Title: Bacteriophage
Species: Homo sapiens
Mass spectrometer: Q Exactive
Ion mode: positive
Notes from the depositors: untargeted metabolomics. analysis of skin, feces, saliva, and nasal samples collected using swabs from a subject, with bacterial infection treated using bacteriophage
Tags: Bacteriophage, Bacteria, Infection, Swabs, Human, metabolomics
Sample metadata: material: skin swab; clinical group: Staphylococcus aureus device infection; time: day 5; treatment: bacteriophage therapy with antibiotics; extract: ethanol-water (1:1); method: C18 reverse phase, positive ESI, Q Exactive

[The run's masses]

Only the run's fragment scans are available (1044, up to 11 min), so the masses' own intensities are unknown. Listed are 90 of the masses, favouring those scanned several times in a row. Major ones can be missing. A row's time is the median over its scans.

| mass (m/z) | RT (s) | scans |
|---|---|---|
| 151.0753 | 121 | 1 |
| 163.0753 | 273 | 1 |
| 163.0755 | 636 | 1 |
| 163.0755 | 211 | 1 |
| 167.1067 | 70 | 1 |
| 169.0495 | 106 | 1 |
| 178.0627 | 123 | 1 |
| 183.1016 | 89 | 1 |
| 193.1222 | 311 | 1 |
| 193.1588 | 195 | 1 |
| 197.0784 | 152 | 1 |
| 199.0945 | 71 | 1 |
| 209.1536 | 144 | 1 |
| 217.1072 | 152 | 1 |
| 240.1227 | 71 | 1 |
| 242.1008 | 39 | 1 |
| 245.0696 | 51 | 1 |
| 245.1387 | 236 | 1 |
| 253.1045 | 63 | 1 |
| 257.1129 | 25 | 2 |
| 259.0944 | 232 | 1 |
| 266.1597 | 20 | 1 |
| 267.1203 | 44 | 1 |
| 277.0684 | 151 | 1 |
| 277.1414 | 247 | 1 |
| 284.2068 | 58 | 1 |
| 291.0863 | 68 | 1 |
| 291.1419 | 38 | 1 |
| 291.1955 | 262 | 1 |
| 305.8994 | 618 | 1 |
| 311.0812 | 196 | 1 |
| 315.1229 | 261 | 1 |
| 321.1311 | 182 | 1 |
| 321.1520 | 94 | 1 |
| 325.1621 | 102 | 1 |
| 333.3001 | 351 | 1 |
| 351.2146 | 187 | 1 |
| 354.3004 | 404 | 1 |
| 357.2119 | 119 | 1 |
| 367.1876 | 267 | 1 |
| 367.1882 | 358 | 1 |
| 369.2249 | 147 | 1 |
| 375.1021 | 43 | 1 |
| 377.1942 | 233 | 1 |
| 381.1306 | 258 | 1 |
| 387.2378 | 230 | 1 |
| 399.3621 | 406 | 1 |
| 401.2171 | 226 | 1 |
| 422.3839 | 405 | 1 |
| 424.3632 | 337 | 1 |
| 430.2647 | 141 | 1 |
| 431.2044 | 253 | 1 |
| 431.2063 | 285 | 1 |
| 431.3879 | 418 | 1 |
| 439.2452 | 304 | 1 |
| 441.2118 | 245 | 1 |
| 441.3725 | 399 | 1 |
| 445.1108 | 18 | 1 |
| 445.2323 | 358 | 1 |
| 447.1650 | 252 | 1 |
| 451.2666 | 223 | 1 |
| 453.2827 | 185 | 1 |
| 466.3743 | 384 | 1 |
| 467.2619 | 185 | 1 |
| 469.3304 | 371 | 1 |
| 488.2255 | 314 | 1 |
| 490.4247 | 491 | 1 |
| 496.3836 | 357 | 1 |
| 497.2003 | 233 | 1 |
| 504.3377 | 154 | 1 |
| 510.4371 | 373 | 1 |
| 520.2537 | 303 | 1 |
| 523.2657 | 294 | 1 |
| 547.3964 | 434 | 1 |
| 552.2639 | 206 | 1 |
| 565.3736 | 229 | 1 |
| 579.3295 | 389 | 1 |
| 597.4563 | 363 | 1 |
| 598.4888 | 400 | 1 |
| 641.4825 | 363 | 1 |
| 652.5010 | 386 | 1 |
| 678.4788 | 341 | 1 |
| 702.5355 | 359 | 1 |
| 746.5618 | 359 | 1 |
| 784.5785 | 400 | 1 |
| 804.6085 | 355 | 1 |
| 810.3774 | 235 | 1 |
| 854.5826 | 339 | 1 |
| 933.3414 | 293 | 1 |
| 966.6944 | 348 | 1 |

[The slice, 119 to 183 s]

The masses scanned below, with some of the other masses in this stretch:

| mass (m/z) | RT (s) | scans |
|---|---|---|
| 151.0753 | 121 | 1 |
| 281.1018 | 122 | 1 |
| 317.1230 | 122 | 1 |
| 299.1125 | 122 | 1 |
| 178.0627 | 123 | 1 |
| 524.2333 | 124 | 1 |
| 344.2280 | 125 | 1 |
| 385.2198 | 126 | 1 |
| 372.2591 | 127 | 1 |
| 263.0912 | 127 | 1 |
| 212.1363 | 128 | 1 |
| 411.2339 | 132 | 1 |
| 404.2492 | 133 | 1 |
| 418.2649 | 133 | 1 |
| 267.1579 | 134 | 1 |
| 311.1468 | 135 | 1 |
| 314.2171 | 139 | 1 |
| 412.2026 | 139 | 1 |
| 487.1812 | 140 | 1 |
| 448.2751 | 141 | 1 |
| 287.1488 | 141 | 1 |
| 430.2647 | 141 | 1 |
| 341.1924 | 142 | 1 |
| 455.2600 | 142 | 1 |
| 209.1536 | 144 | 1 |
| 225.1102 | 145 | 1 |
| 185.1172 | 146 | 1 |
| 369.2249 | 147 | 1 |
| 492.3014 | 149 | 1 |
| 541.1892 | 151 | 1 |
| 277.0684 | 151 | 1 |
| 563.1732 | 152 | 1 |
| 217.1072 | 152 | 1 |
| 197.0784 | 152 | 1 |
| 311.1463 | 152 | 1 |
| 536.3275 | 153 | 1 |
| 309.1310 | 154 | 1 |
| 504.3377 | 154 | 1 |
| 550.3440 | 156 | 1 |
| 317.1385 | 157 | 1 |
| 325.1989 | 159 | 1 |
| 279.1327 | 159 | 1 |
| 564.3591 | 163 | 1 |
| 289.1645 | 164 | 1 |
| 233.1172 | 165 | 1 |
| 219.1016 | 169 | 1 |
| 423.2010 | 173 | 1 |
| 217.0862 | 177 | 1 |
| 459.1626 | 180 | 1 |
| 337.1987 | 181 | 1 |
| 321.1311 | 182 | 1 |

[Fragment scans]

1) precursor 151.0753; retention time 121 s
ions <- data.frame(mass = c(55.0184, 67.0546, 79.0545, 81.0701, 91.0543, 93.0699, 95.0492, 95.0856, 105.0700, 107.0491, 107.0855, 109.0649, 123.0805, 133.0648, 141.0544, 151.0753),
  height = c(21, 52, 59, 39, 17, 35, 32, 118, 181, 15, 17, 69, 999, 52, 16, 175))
Ion formula C9H11O2+; adduct and structure open. May be an in-source fragment.
Peak formulas, by exact mass: m/z 151.0753 C9H11O2+ (precursor); m/z 133.0648 C9H9O+ loss of H2O; m/z 123.0805 C8H11O+ loss of CO; m/z 109.0649 C7H9O+ loss of C2H2O; m/z 105.0700 C8H9+ loss of CH2O2; m/z 95.0856 C7H11+ loss of C2O2; m/z 79.0545 C6H7+ loss of C3H4O2; m/z 67.0546 C5H7+ loss of C4H4O2

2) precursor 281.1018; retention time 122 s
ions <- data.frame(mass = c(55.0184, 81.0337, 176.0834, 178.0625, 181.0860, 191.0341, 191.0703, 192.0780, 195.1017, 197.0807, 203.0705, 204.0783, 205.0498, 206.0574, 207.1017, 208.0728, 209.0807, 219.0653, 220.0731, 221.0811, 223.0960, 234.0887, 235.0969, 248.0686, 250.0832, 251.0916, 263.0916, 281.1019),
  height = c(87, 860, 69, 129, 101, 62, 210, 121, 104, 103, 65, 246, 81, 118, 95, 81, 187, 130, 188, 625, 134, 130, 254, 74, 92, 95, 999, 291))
Ion formula C14H17O6+; adduct and structure open.
Peak formulas, by exact mass: m/z 281.1019 C14H17O6+ (precursor); m/z 263.0916 C14H15O5+ loss of H2O; m/z 251.0916 C13H15O5+ loss of CH2O; m/z 235.0969 C13H15O4+ loss of CH2O2; m/z 234.0887 C13H14O4+•; m/z 223.0960 C12H15O4+ loss of C2H2O2; m/z 221.0811 C12H13O4+ loss of C2H4O2; m/z 220.0731 C12H12O4+•; m/z 219.0653 C12H11O4+ loss of C2H6O2; m/z 209.0807 C11H13O4+ loss of C3H4O2; m/z 207.1017 C12H15O3+ loss of C2H2O3; m/z 206.0574 C11H10O4+•; m/z 205.0498 C11H9O4+ loss of C3H8O2; m/z 204.0783 C12H12O3+•; m/z 203.0705 C12H11O3+ loss of C2H6O3; m/z 197.0807 C10H13O4+ loss of C4H4O2; m/z 195.1017 C11H15O3+ loss of C3H2O3; m/z 192.0780 C11H12O3+•; m/z 191.0703 C11H11O3+ loss of C3H6O3; m/z 191.0341 C10H7O4+ loss of C4H10O2; m/z 181.0860 C10H13O3+ loss of C4H4O3; m/z 178.0625 C10H10O3+•; m/z 81.0337 C5H5O+; m/z 55.0184 C3H3O+

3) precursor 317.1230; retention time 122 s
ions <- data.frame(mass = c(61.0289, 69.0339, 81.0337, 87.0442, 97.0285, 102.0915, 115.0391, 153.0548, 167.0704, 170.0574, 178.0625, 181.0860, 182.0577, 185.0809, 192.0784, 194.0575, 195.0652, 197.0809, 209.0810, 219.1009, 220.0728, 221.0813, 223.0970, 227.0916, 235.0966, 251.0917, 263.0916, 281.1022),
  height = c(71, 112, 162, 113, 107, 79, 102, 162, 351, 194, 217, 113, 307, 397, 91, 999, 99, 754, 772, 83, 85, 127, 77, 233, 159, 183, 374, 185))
Ion C14H21O8+, likely [M+H]+ of C14H20O8; structure open.
Peak formulas, by exact mass: m/z 281.1022 C14H17O6+ loss of 2 H2O; m/z 263.0916 C14H15O5+ loss of 3 H2O; m/z 251.0917 C13H15O5+; m/z 235.0966 C13H15O4+; m/z 227.0916 C11H15O5+ loss of C3H6O3; m/z 223.0970 C12H15O4+ loss of C2H6O4; m/z 221.0813 C12H13O4+; m/z 219.1009 C13H15O3+; m/z 209.0810 C11H13O4+ loss of C3H8O4; m/z 197.0809 C10H13O4+ loss of C4H8O4; m/z 195.0652 C10H11O4+ loss of C4H10O4; m/z 194.0575 C10H10O4+•; m/z 185.0809 C9H13O4+ loss of C5H8O4; m/z 182.0577 C9H10O4+•; m/z 181.0860 C10H13O3+ loss of C4H8O5; m/z 178.0625 C10H10O3+•; m/z 170.0574 C8H10O4+•; m/z 167.0704 C9H11O3+ loss of C5H10O5; m/z 153.0548 C8H9O3+ loss of C6H12O5; m/z 115.0391 C5H7O3+; m/z 97.0285 C5H5O2+; m/z 87.0442 C4H7O2+; m/z 81.0337 C5H5O+; m/z 69.0339 C4H5O+; m/z 61.0289 C2H5O2+

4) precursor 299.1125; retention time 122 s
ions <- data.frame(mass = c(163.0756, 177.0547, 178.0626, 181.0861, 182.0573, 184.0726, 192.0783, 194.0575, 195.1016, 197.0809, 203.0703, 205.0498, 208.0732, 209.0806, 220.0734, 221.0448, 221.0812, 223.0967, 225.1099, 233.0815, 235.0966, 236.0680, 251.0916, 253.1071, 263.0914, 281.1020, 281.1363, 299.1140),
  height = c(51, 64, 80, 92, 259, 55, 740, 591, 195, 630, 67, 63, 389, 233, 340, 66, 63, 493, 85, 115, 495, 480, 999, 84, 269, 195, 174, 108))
Comes out with scan 3, and the two masses fit one molecule, C14H20O8, as [M+H]+ there and [M+H-H2O]+ here. So this ion is probably C14H19O7+.
Peak formulas, by exact mass: m/z 299.1140 C14H19O7+ (precursor); m/z 281.1020 C14H17O6+ loss of H2O; m/z 263.0914 C14H15O5+ loss of 2 H2O; m/z 253.1071 C13H17O5+ loss of CH2O2; m/z 251.0916 C13H15O5+ loss of CH4O2; m/z 236.0680 C12H12O5+•; m/z 235.0966 C13H15O4+ loss of CH2O2 + H2O; m/z 233.0815 C13H13O4+; m/z 223.0967 C12H15O4+ loss of C2H4O3; m/z 221.0812 C12H13O4+ loss of C2H6O3; m/z 221.0448 C11H9O5+; m/z 220.0734 C12H12O4+•; m/z 209.0806 C11H13O4+ loss of C3H6O3; m/z 208.0732 C11H12O4+•; m/z 205.0498 C11H9O4+; m/z 203.0703 C12H11O3+; m/z 197.0809 C10H13O4+ loss of C4H6O3; m/z 195.1016 C11H15O3+ loss of C3H4O4; m/z 194.0575 C10H10O4+•; m/z 192.0783 C11H12O3+•; m/z 182.0573 C9H10O4+•; m/z 181.0861 C10H13O3+ loss of C4H6O4; m/z 177.0547 C10H9O3+ loss of C4H10O4; m/z 163.0756 C10H11O2+ loss of C4H8O5

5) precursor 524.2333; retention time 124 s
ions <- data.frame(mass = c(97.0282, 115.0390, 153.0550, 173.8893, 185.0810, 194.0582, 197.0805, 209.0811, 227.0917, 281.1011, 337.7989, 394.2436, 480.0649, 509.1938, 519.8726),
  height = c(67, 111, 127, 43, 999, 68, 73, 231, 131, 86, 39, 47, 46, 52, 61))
Ion C22H38NO13+, likely [M+NH4]+ of C22H34O13; structure open.
Peak formulas, by exact mass: m/z 394.2436 C18H36NO8+ loss of C4H2O5; m/z 281.1011 C14H17O6+; m/z 227.0917 C11H15O5+; m/z 209.0811 C11H13O4+; m/z 197.0805 C10H13O4+; m/z 185.0810 C9H13O4+; m/z 153.0550 C8H9O3+; m/z 115.0390 C5H7O3+; m/z 97.0282 C5H5O2+

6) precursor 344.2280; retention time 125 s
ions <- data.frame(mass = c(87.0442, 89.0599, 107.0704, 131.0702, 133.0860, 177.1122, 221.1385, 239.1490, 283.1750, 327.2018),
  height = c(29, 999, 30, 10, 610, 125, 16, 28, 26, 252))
heptaethylene glycol, OCCOCCOCCOCCOCCOCCOCCO; C14H30O8, [M+NH4]+. No standard was run. Likely class: Organooxygen compounds.
Structure candidates for C14H30O8 [M+NH4]+, most likely first: heptaethylene glycol, OCCOCCOCCOCCOCCOCCOCCO: 0.96; other: 0.04
Peak formulas, by exact mass: m/z 327.2018 C14H31O8+ loss of NH3; m/z 177.1122 C8H17O4+ (*CCOCCOCCOCCO); m/z 133.0860 C6H13O3+ (*CCOCCOCCO); m/z 89.0599 C4H9O2+ (*CCOCCO)

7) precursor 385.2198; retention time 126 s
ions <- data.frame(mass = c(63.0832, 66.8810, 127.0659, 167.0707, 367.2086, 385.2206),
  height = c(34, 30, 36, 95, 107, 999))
Best ion formula, uncertain: C18H34NaO7+.
Peak formulas, by exact mass: m/z 385.2206 C18H34NaO7+ (precursor); m/z 367.2086 C18H32NaO6+ loss of H2O; m/z 167.0707 C9H11O3+

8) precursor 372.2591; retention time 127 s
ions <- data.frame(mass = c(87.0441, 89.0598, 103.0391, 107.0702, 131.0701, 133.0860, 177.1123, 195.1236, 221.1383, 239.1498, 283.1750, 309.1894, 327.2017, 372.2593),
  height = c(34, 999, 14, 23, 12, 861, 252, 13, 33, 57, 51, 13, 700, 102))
Ion C16H38NO8+, likely [M+NH4]+ of C16H34O8; structure open. Likely class: Organooxygen compounds.
Structure candidates for C16H34O8 [M+NH4]+, most likely first: CCOCCOCCOCCOCCOCCOCCOCCO: 0.20; other: 0.80
Peak formulas, by exact mass: m/z 372.2593 C16H38NO8+ (precursor); m/z 327.2017 C14H31O8+ loss of C2H7N; m/z 283.1750 C12H27O7+ loss of C4H11NO; m/z 239.1498 C10H23O6+ loss of C6H15NO2; m/z 177.1123 C8H17O4+; m/z 133.0860 C6H13O3+; m/z 89.0598 C4H9O2+

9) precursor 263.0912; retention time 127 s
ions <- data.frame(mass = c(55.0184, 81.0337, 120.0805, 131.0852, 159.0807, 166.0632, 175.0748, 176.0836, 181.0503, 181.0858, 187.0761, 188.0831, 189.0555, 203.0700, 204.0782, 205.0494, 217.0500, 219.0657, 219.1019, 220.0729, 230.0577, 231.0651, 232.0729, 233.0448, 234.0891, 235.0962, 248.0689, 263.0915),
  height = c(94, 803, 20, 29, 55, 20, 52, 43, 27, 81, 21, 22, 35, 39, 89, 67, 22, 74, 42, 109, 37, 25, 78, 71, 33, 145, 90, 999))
Ion formula C14H15O5+; adduct and structure open.
Peak formulas, by exact mass: m/z 263.0915 C14H15O5+ (precursor); m/z 248.0689 C13H12O5+•; m/z 235.0962 C13H15O4+ loss of CO; m/z 233.0448 C12H9O5+ loss of C2H6; m/z 220.0729 C12H12O4+•; m/z 219.1019 C13H15O3+ loss of CO2; m/z 219.0657 C12H11O4+ loss of C2H4O; m/z 205.0494 C11H9O4+ loss of C3H6O; m/z 204.0782 C12H12O3+•; m/z 203.0700 C12H11O3+ loss of C2H4O2; m/z 189.0555 C11H9O3+ loss of C3H6O2; m/z 181.0858 C10H13O3+ loss of C4H2O2; m/z 175.0748 C11H11O2+ loss of C3H4O3; m/z 159.0807 C11H11O+ loss of C3H4O4; m/z 81.0337 C5H5O+ loss of C9H10O4; m/z 55.0184 C3H3O+

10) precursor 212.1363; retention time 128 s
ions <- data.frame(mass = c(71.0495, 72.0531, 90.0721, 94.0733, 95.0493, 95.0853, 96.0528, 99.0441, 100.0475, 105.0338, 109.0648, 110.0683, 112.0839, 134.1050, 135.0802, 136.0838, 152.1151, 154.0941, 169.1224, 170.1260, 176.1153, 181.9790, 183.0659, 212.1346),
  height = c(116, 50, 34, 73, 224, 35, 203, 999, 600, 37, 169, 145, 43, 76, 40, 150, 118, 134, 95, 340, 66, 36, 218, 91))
Ion formula C12H19O3+; adduct and structure open. What was isolated is the M+1 isotope of that ion.

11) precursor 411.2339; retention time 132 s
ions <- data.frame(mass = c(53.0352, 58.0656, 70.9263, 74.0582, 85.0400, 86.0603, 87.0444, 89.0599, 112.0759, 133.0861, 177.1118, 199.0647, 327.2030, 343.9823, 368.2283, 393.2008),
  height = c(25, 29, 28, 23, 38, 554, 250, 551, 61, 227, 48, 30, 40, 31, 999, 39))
Losses from the precursor: HNCO to 368.2283. Tentative formulas, best first: C17H35N2O9+, score 0.67. Assuming C17H35N2O9+: assigned product ions: 368.2283 C16H34NO8+, 177.1118 C8H17O4+, 133.0861 C6H13O3+, 112.0759 C6H10NO+, 89.0599 C4H9O2+, 87.0444 C4H7O2+, 86.0603 C4H8NO+. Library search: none.

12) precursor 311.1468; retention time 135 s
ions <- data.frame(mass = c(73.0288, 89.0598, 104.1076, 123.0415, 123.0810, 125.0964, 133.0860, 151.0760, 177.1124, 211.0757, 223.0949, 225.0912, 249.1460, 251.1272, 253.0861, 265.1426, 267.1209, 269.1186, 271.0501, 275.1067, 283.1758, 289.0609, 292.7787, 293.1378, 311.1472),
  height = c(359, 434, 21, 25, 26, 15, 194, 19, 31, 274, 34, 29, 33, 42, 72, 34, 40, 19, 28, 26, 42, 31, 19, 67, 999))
Best ion formula, uncertain: C14H24NaO6+.
Peak formulas, by exact mass: m/z 311.1472 C14H24NaO6+ (precursor); m/z 267.1209 C12H20NaO5+ loss of C2H4O; m/z 251.1272 C14H19O4+; m/z 249.1460 C13H22NaO3+ loss of CH2O3; m/z 223.0949 C10H16NaO4+ loss of C4H8O2; m/z 177.1124 C8H17O4+ loss of C6H7NaO2; m/z 151.0760 C9H11O2+; m/z 133.0860 C6H13O3+ loss of C8H11NaO3; m/z 123.0810 C8H11O+ loss of C6H13NaO5; m/z 123.0415 C5H8NaO2+ loss of C9H16O4; m/z 89.0598 C4H9O2+; m/z 73.0288 C3H5O2+

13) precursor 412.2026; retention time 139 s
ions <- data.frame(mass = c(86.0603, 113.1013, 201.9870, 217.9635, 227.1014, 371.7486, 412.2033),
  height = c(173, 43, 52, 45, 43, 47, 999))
Best ion formula, uncertain: C19H32NaO8+. What was isolated is the M+1 isotope of that ion.

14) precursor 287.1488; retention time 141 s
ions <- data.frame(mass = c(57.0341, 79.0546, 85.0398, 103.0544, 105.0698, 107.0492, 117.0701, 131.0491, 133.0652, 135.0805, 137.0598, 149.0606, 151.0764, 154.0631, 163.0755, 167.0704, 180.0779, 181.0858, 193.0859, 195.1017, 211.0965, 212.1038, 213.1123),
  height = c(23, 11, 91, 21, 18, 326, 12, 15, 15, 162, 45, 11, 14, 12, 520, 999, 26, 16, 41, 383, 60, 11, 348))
Tentatively COc1cc(CCCO)cc(OC)c1OC(CO)CO (C14H22O6, [M+H]+). Likely class: Benzene and substituted derivatives.
Structure candidates for C14H22O6 [M+H]+, most likely first: COc1cc(CCCO)cc(OC)c1OC(CO)CO: 0.68; other: 0.32
Peak formulas, by exact mass: m/z 213.1123 C11H17O4+ loss of C3H6O2; m/z 211.0965 C11H15O4+ loss of C3H8O2; m/z 195.1017 C11H15O3+ loss of C3H8O3; m/z 193.0859 C11H13O3+; m/z 167.0704 C9H11O3+ loss of C5H12O3; m/z 137.0598 C8H9O2+ loss of C6H14O4; m/z 135.0805 C9H11O+ loss of C5H12O5; m/z 107.0492 C7H7O+ loss of C7H16O5

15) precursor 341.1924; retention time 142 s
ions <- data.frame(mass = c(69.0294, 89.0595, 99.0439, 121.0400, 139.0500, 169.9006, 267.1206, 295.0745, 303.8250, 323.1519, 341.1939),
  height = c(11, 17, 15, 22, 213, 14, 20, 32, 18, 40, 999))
Best ion formula, uncertain: C16H30NaO6+. A better scan would help confirm this.

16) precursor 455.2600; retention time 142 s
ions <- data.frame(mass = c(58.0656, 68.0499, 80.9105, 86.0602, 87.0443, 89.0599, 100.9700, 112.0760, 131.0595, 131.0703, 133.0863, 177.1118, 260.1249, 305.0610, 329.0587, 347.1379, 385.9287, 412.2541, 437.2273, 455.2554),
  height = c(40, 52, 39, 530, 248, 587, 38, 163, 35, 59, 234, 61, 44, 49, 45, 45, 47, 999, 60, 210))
Losses from the precursor: HNCO to 412.2541. By mass alone: 133.0863 C6H13O3+, 131.0703 C6H11O3+, 112.0760 C6H10NO+, 89.0599 C4H9O2+, 87.0443 C4H7O2+, 86.0602 C4H8NO+, 68.0499 C4H6N+. Commonly read as 133.0863 (polyethylene glycol unit), 89.0599 (polyethylene glycol unit), though other structures fit. Tentative formulas, best first: C19H39N2O10+, score 0.45. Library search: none.

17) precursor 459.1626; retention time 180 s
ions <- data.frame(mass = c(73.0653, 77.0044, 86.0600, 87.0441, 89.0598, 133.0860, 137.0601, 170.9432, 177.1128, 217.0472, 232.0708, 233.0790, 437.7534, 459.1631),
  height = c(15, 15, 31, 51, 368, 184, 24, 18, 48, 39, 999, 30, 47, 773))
Tentatively COc1cc(C(O)C(CO)Oc2c(OC)cc(C=CCO)cc2OC)cc(OC)c1O (C22H28O9, [M+Na]+).
Structure candidates for C22H28O9 [M+Na]+, most likely first: COc1cc(C(O)C(CO)Oc2c(OC)cc(C=CCO)cc2OC)cc(OC)c1O: 0.53; other: 0.47
Peak formulas, by exact mass: m/z 459.1631 C22H28NaO9+ (precursor); m/z 232.0708 C11H13NaO4+•; m/z 177.1128 C8H17O4+; m/z 133.0860 C6H13O3+; m/z 89.0598 C4H9O2+; m/z 87.0441 C4H7O2+

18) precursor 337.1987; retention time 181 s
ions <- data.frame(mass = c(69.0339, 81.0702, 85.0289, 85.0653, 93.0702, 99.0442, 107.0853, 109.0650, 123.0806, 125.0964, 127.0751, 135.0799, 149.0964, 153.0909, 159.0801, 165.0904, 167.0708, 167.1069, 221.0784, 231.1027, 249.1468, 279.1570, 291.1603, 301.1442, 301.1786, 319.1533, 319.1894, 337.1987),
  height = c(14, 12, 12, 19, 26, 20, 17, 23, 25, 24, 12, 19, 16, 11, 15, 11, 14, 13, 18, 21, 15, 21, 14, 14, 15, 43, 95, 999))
Best ion formula, uncertain: C17H30NaO5+. A better scan would help confirm this.
Peak formulas, by exact mass: m/z 337.1987 C17H30NaO5+ (precursor); m/z 279.1570 C14H24NaO4+ loss of C3H6O; m/z 249.1468 C13H22NaO3+ loss of C4H8O2; m/z 221.0784 C10H14NaO4+ loss of C7H16O; m/z 167.1069 C10H15O2+ loss of C7H15NaO3; m/z 167.0708 C9H11O3+; m/z 165.0904 C10H13O2+; m/z 159.0801 C11H11O+; m/z 153.0909 C9H13O2+ loss of C8H17NaO3; m/z 149.0964 C10H13O+; m/z 135.0799 C9H11O+; m/z 127.0751 C7H11O2+; m/z 125.0964 C8H13O+; m/z 123.0806 C8H11O+; m/z 109.0650 C7H9O+; m/z 107.0853 C8H11+; m/z 99.0442 C5H7O2+; m/z 93.0702 C7H9+; m/z 85.0653 C5H9O+; m/z 85.0289 C4H5O2+; m/z 81.0702 C6H9+; m/z 69.0339 C4H5O+

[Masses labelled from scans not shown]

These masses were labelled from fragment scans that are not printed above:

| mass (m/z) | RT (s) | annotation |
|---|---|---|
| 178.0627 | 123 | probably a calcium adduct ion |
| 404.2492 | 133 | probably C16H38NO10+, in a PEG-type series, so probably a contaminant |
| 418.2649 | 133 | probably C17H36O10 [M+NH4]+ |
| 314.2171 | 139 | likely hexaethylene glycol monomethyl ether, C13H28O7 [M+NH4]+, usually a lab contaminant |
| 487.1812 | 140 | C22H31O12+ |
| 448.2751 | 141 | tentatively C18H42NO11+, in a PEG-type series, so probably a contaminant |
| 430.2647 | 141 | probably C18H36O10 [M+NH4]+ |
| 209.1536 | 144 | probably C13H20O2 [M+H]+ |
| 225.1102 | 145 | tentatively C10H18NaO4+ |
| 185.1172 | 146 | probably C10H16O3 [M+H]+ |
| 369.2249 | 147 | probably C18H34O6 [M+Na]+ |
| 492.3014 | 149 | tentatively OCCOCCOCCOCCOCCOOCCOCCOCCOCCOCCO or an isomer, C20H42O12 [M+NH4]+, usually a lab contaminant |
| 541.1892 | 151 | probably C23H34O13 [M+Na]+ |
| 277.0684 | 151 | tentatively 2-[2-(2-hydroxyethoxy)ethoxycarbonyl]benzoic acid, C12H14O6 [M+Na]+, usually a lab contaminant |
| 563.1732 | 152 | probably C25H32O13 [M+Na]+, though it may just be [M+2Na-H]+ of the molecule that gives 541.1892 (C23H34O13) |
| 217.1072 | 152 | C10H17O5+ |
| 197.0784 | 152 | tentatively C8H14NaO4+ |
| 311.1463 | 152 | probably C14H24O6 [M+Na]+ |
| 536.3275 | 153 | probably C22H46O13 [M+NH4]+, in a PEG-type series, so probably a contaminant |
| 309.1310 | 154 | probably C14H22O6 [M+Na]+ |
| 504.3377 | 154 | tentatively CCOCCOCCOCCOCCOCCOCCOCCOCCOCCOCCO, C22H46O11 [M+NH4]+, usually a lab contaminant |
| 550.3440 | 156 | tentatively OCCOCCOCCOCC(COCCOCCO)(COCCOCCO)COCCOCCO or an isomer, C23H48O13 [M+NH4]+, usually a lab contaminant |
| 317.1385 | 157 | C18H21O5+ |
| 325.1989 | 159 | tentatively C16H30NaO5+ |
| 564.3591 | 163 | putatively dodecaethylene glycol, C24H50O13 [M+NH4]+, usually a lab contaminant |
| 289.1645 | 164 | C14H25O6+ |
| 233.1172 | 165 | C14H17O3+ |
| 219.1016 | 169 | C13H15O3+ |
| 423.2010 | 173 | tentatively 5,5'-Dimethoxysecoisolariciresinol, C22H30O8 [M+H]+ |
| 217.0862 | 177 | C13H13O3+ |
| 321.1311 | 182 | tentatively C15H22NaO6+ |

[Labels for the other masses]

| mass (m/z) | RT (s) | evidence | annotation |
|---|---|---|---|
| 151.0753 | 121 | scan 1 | C9H11O2+ |
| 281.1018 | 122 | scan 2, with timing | probably [M+H-2H2O]+ of the molecule that gives 317.1230 (C14H20O8) |
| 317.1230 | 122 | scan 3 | probably C14H20O8 [M+H]+ |
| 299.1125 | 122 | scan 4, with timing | probably [M+H-H2O]+ of the molecule that gives 317.1230 (C14H20O8) |
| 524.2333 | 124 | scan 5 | probably C22H34O13 [M+NH4]+ |
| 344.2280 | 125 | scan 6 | heptaethylene glycol, C14H30O8 [M+NH4]+, usually a lab contaminant |
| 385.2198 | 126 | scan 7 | tentatively C18H34NaO7+ |
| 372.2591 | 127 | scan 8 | probably C16H34O8 [M+NH4]+, in a PEG-type series, so probably a contaminant |
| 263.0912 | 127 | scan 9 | C14H15O5+ |
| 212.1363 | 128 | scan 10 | perhaps an isotope peak of C12H19O3+ |
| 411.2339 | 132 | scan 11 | unassigned |
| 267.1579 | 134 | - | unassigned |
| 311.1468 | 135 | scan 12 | tentatively C14H24NaO6+ |
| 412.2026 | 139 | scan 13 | perhaps an isotope peak of C19H32NaO8+ |
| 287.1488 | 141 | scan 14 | tentatively COc1cc(CCCO)cc(OC)c1OC(CO)CO, C14H22O6 [M+H]+ |
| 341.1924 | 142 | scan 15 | tentatively C16H30NaO6+ |
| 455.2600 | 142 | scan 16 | unassigned |
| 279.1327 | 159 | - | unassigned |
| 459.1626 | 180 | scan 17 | tentatively COc1cc(C(O)C(CO)Oc2c(OC)cc(C=CCO)cc2OC)cc(OC)c1O, C22H28O9 [M+Na]+ |
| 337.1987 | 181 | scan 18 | tentatively C17H30NaO5+ |

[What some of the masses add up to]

- At 122 s, 3 masses probably come from one molecule, C14H20O8: 317.1230 [M+H]+, 299.1125 [M+H-H2O]+ and 281.1018 [M+H-2H2O]+.